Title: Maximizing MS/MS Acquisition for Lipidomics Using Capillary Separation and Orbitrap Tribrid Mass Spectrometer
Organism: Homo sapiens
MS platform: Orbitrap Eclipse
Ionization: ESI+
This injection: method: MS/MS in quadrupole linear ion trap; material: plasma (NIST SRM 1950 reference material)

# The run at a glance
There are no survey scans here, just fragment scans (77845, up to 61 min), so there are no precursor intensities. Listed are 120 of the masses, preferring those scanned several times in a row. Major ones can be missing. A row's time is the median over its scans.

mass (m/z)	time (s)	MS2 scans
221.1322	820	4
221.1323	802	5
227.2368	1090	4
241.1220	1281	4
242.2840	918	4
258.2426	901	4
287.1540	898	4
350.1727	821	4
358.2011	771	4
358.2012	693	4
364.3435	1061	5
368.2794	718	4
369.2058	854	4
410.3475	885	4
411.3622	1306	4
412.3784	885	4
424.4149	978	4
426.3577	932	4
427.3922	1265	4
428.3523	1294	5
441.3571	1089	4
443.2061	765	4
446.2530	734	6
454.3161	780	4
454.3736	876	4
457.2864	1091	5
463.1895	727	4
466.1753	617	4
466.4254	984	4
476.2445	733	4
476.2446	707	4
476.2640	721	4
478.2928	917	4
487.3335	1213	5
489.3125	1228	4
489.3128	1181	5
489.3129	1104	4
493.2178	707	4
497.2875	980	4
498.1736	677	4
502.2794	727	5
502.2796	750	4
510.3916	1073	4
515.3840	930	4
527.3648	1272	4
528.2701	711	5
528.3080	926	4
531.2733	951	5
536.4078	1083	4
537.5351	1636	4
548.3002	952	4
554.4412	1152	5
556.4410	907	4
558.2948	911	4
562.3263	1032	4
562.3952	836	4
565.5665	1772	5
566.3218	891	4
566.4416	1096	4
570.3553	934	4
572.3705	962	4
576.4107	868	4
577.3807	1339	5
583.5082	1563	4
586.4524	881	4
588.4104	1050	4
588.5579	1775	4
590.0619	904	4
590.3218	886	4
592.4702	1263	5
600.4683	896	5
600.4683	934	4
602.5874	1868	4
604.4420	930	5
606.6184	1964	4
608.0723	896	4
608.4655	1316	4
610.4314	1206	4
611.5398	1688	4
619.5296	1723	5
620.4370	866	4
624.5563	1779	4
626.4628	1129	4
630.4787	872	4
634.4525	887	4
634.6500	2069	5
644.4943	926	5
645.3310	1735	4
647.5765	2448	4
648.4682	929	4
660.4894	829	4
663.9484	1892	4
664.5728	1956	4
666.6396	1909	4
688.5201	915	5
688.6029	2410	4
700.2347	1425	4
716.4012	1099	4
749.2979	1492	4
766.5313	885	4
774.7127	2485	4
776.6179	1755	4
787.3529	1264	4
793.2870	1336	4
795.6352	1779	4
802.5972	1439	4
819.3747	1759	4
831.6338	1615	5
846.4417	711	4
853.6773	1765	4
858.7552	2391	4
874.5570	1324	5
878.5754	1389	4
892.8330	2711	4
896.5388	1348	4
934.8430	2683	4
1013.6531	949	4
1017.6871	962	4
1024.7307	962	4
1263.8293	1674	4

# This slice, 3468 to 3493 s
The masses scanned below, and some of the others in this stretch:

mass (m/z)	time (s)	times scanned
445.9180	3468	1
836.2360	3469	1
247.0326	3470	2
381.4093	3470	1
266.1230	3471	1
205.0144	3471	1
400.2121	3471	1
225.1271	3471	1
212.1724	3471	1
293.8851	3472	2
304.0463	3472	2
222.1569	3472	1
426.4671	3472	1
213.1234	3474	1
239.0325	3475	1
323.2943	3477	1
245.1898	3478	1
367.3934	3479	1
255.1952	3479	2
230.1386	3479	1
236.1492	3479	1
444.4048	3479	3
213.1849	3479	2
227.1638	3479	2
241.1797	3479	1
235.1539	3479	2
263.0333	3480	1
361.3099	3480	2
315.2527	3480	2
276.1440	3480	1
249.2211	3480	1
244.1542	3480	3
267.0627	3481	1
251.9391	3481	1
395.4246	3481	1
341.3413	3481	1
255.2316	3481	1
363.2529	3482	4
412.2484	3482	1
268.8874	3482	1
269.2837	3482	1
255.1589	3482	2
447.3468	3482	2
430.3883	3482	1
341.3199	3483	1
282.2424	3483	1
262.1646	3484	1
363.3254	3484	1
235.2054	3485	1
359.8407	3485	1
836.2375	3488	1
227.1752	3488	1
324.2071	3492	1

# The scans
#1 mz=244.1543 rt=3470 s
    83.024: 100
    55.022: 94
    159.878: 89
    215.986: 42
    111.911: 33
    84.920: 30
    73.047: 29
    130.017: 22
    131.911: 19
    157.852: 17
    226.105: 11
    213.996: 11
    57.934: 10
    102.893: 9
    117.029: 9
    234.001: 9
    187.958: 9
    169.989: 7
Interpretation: Ion formula probably C12H22NO4+. Much of the strong signal is not assigned to this ion.

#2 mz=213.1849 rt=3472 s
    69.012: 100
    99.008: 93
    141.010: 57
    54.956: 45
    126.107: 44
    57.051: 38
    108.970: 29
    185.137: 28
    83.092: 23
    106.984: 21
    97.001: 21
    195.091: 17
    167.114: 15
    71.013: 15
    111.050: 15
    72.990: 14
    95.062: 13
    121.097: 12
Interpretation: Ion formula probably C13H25O2+. Much of the strong signal is not assigned to this ion.

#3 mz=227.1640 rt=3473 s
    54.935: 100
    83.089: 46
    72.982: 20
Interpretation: Composition C13H23O3+; not identified further. This scan alone may not settle the call. Much of the strong signal is not assigned to this ion.

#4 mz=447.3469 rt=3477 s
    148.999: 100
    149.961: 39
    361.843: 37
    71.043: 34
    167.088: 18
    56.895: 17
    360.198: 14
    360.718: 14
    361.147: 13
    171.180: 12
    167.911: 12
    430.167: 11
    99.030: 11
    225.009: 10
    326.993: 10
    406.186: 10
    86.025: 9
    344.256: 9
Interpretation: Ion formula probably C28H47O4+. This scan alone may not settle the call. Much of the strong signal is not assigned to this ion.

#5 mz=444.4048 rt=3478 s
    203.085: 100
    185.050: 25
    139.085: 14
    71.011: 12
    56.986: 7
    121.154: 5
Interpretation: Composition C26H54NO4+; not identified further. This scan alone may not settle the call.

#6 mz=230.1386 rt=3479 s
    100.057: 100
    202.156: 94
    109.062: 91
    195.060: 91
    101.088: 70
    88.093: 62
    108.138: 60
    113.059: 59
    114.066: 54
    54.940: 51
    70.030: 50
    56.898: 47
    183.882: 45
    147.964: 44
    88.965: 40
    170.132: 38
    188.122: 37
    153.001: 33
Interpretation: Ion formula probably C11H20NO4+. Much of the strong signal is not assigned to this ion.

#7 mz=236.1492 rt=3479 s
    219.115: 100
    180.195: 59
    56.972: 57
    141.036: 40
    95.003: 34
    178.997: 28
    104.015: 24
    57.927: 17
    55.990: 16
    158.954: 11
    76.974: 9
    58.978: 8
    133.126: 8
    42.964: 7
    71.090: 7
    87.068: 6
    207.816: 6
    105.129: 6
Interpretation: Ion formula probably C10H22NO5+. This ion alone may not settle the call. Much of the strong signal is not assigned to this ion.

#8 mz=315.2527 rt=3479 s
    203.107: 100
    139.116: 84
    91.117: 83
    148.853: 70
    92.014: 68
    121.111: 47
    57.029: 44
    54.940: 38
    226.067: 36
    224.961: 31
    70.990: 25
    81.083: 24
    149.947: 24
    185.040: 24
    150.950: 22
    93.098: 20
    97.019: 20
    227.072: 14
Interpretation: Ion formula probably C18H35O4+. Much of the strong signal is not assigned to this ion.

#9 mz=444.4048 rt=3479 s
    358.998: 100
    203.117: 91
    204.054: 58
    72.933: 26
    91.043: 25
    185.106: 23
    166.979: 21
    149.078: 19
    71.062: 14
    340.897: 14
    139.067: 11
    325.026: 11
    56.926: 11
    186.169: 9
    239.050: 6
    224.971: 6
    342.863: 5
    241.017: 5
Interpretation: Ion formula probably C26H54NO4+. This scan alone may not settle the call. Much of the strong signal is not assigned to this ion.

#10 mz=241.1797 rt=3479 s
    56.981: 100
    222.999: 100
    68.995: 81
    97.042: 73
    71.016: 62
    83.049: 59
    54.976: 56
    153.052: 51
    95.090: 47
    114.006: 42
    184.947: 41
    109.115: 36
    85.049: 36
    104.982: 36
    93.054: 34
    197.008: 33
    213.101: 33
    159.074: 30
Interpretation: No annotation.

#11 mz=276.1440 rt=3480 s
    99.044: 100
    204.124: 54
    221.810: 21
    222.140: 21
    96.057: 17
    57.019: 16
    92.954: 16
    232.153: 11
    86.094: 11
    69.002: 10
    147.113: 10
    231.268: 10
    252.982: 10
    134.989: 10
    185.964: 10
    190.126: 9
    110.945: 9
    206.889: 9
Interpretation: Ion formula probably C12H22NO6+.

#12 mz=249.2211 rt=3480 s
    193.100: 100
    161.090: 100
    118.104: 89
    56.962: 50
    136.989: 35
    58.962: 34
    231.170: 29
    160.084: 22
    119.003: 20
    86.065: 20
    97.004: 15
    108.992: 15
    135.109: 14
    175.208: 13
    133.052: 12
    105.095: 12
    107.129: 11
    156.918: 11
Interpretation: No confident match or formula.

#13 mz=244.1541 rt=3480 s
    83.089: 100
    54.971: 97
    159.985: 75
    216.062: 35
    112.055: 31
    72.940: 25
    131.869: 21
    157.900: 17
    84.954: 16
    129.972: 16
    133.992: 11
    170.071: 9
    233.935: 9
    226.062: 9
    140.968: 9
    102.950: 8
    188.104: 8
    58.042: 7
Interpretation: Ion formula probably C12H22NO4+. This scan alone may not settle the call. Much of the strong signal is not assigned to this ion.

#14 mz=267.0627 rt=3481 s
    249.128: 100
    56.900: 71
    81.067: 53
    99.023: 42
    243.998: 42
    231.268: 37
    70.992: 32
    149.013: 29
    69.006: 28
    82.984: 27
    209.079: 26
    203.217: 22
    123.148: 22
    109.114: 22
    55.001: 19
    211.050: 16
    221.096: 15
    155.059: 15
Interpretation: Ion formula probably C14H12NaO4+. Much of the strong signal is not assigned to this ion.

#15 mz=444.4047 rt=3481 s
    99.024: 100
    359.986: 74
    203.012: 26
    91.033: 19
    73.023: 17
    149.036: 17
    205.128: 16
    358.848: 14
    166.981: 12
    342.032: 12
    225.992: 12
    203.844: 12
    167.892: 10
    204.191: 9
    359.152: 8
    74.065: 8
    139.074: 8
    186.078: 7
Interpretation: Ion formula probably C26H54NO4+. Much of the strong signal is not assigned to this ion.

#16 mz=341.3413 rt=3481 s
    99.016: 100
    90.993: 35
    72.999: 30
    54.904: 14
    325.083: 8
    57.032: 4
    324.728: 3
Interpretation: Ion formula probably C22H45O2+. Much of the strong signal is not assigned to this ion.

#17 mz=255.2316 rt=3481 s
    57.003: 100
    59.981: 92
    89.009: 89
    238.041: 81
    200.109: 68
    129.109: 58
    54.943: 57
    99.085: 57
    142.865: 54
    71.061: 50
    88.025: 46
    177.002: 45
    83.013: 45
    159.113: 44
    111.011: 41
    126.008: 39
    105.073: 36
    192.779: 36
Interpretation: No annotation.

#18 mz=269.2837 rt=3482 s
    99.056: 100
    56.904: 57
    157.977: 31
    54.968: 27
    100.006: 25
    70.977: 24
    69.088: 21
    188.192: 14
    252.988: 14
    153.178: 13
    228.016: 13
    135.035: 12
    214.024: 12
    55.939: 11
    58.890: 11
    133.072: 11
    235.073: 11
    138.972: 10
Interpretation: Ion formula probably C18H37O+. Much of the strong signal is not assigned to this ion.

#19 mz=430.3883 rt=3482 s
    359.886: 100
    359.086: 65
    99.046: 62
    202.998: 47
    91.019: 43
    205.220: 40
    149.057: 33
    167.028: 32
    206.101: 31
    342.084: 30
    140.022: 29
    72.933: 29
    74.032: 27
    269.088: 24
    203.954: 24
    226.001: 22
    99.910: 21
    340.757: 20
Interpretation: Unassigned.

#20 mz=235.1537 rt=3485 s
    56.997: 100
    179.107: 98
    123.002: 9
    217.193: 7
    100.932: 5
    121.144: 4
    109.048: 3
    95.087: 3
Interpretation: Likely formula C11H22O5 ([M+H]+, ion C11H23O5+). This scan alone may not settle the call.
Fragment ions: 56.997 C2HO2+

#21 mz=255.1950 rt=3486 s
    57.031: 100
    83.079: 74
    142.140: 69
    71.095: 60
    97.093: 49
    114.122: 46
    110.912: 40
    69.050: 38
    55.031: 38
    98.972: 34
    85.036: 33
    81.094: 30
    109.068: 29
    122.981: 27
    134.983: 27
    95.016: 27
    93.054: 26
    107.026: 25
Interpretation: No confident match or formula.

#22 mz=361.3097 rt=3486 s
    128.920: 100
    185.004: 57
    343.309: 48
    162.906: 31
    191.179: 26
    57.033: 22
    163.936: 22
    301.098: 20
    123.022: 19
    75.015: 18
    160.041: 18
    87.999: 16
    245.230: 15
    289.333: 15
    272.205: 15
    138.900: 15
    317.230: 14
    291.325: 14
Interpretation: Unknown.

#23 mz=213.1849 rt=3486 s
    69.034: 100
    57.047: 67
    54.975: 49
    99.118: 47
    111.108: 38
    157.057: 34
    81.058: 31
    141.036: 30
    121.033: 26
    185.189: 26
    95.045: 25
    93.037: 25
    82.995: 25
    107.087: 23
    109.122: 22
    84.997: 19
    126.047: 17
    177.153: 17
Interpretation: Ion formula probably C13H25O2+. Much of the strong signal is not assigned to this ion.

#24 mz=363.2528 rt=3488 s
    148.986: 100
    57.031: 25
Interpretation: Composition C22H35O4+; not identified further. This scan alone may not settle the call. Much of the strong signal is not assigned to this ion.

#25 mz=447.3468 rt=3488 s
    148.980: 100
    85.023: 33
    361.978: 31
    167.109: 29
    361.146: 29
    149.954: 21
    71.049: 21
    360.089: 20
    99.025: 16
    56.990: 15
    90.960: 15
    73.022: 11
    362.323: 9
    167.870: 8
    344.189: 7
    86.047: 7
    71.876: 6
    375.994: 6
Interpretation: Ion formula probably C28H47O4+. Much of the strong signal is not assigned to this ion.

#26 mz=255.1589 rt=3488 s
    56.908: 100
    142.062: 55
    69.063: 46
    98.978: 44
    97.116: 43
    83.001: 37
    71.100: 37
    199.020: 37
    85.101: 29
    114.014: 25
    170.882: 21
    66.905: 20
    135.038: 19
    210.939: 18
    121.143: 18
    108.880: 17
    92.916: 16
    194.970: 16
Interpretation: Unassigned.

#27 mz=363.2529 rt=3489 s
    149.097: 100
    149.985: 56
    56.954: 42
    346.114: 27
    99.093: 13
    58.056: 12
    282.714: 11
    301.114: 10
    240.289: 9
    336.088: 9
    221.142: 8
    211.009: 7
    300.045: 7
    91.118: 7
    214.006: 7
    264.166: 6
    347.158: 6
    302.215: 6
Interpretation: Ion formula probably C22H35O4+. Much of the strong signal is not assigned to this ion.

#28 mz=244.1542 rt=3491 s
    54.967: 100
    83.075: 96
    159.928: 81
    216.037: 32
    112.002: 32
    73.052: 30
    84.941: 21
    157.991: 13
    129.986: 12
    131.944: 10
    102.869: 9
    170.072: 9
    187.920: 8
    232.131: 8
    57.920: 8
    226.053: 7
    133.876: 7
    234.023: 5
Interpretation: Ion formula probably C12H22NO4+. Much of the strong signal is not assigned to this ion.

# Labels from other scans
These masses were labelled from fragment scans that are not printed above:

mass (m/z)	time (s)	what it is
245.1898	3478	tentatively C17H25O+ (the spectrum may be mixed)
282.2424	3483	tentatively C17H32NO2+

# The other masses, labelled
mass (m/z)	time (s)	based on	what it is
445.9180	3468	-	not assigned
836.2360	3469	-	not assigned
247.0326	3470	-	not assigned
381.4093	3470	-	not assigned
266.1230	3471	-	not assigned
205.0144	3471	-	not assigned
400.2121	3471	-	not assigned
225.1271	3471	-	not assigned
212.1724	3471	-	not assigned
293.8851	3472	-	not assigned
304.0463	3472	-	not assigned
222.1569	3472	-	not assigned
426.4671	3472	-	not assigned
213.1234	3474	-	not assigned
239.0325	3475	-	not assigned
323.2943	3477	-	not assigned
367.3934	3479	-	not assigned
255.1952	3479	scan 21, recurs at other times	not assigned (perhaps background, or a peak's tail)
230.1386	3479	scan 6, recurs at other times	tentatively C11H20NO4+ (the spectrum may be mixed) (perhaps background, or a peak's tail)
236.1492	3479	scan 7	tentatively C10H22NO5+ (the spectrum may be mixed)
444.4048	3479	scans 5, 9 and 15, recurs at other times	probably C26H54NO4+ (perhaps background, or a peak's tail)
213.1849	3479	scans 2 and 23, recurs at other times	tentatively C13H25O2+ (the spectrum may be mixed) (perhaps background, or a peak's tail)
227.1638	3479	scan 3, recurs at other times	probably C13H23O3+ (the spectrum may be mixed) (perhaps background, or a peak's tail)
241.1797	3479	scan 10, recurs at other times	not assigned (perhaps background, or a peak's tail)
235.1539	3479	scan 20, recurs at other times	probably C11H22O5 [M+H]+ (perhaps background, or a peak's tail)
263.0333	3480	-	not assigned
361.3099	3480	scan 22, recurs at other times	not assigned (perhaps background, or a peak's tail)
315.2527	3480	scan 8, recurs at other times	tentatively C18H35O4+ (the spectrum may be mixed) (perhaps background, or a peak's tail)
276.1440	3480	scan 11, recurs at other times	tentatively C12H22NO6+ (perhaps background, or a peak's tail)
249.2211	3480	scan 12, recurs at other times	not assigned (perhaps background, or a peak's tail)
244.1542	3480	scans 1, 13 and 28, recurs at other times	tentatively C12H22NO4+ (the spectrum may be mixed) (perhaps background, or a peak's tail)
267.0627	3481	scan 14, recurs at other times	tentatively C14H12NaO4+ (the spectrum may be mixed) (perhaps background, or a peak's tail)
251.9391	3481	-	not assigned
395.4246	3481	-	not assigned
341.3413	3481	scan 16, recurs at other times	tentatively C22H45O2+ (the spectrum may be mixed) (perhaps background, or a peak's tail)
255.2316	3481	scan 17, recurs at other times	not assigned (perhaps background, or a peak's tail)
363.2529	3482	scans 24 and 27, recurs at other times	probably C22H35O4+ (the spectrum may be mixed) (perhaps background, or a peak's tail)
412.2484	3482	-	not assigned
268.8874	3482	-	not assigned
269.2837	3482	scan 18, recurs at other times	tentatively C18H37O+ (the spectrum may be mixed) (perhaps background, or a peak's tail)
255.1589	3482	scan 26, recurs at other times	not assigned (perhaps background, or a peak's tail)
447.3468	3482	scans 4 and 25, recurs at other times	tentatively C28H47O4+ (the spectrum may be mixed) (perhaps background, or a peak's tail)
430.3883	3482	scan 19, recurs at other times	not assigned (perhaps background, or a peak's tail)
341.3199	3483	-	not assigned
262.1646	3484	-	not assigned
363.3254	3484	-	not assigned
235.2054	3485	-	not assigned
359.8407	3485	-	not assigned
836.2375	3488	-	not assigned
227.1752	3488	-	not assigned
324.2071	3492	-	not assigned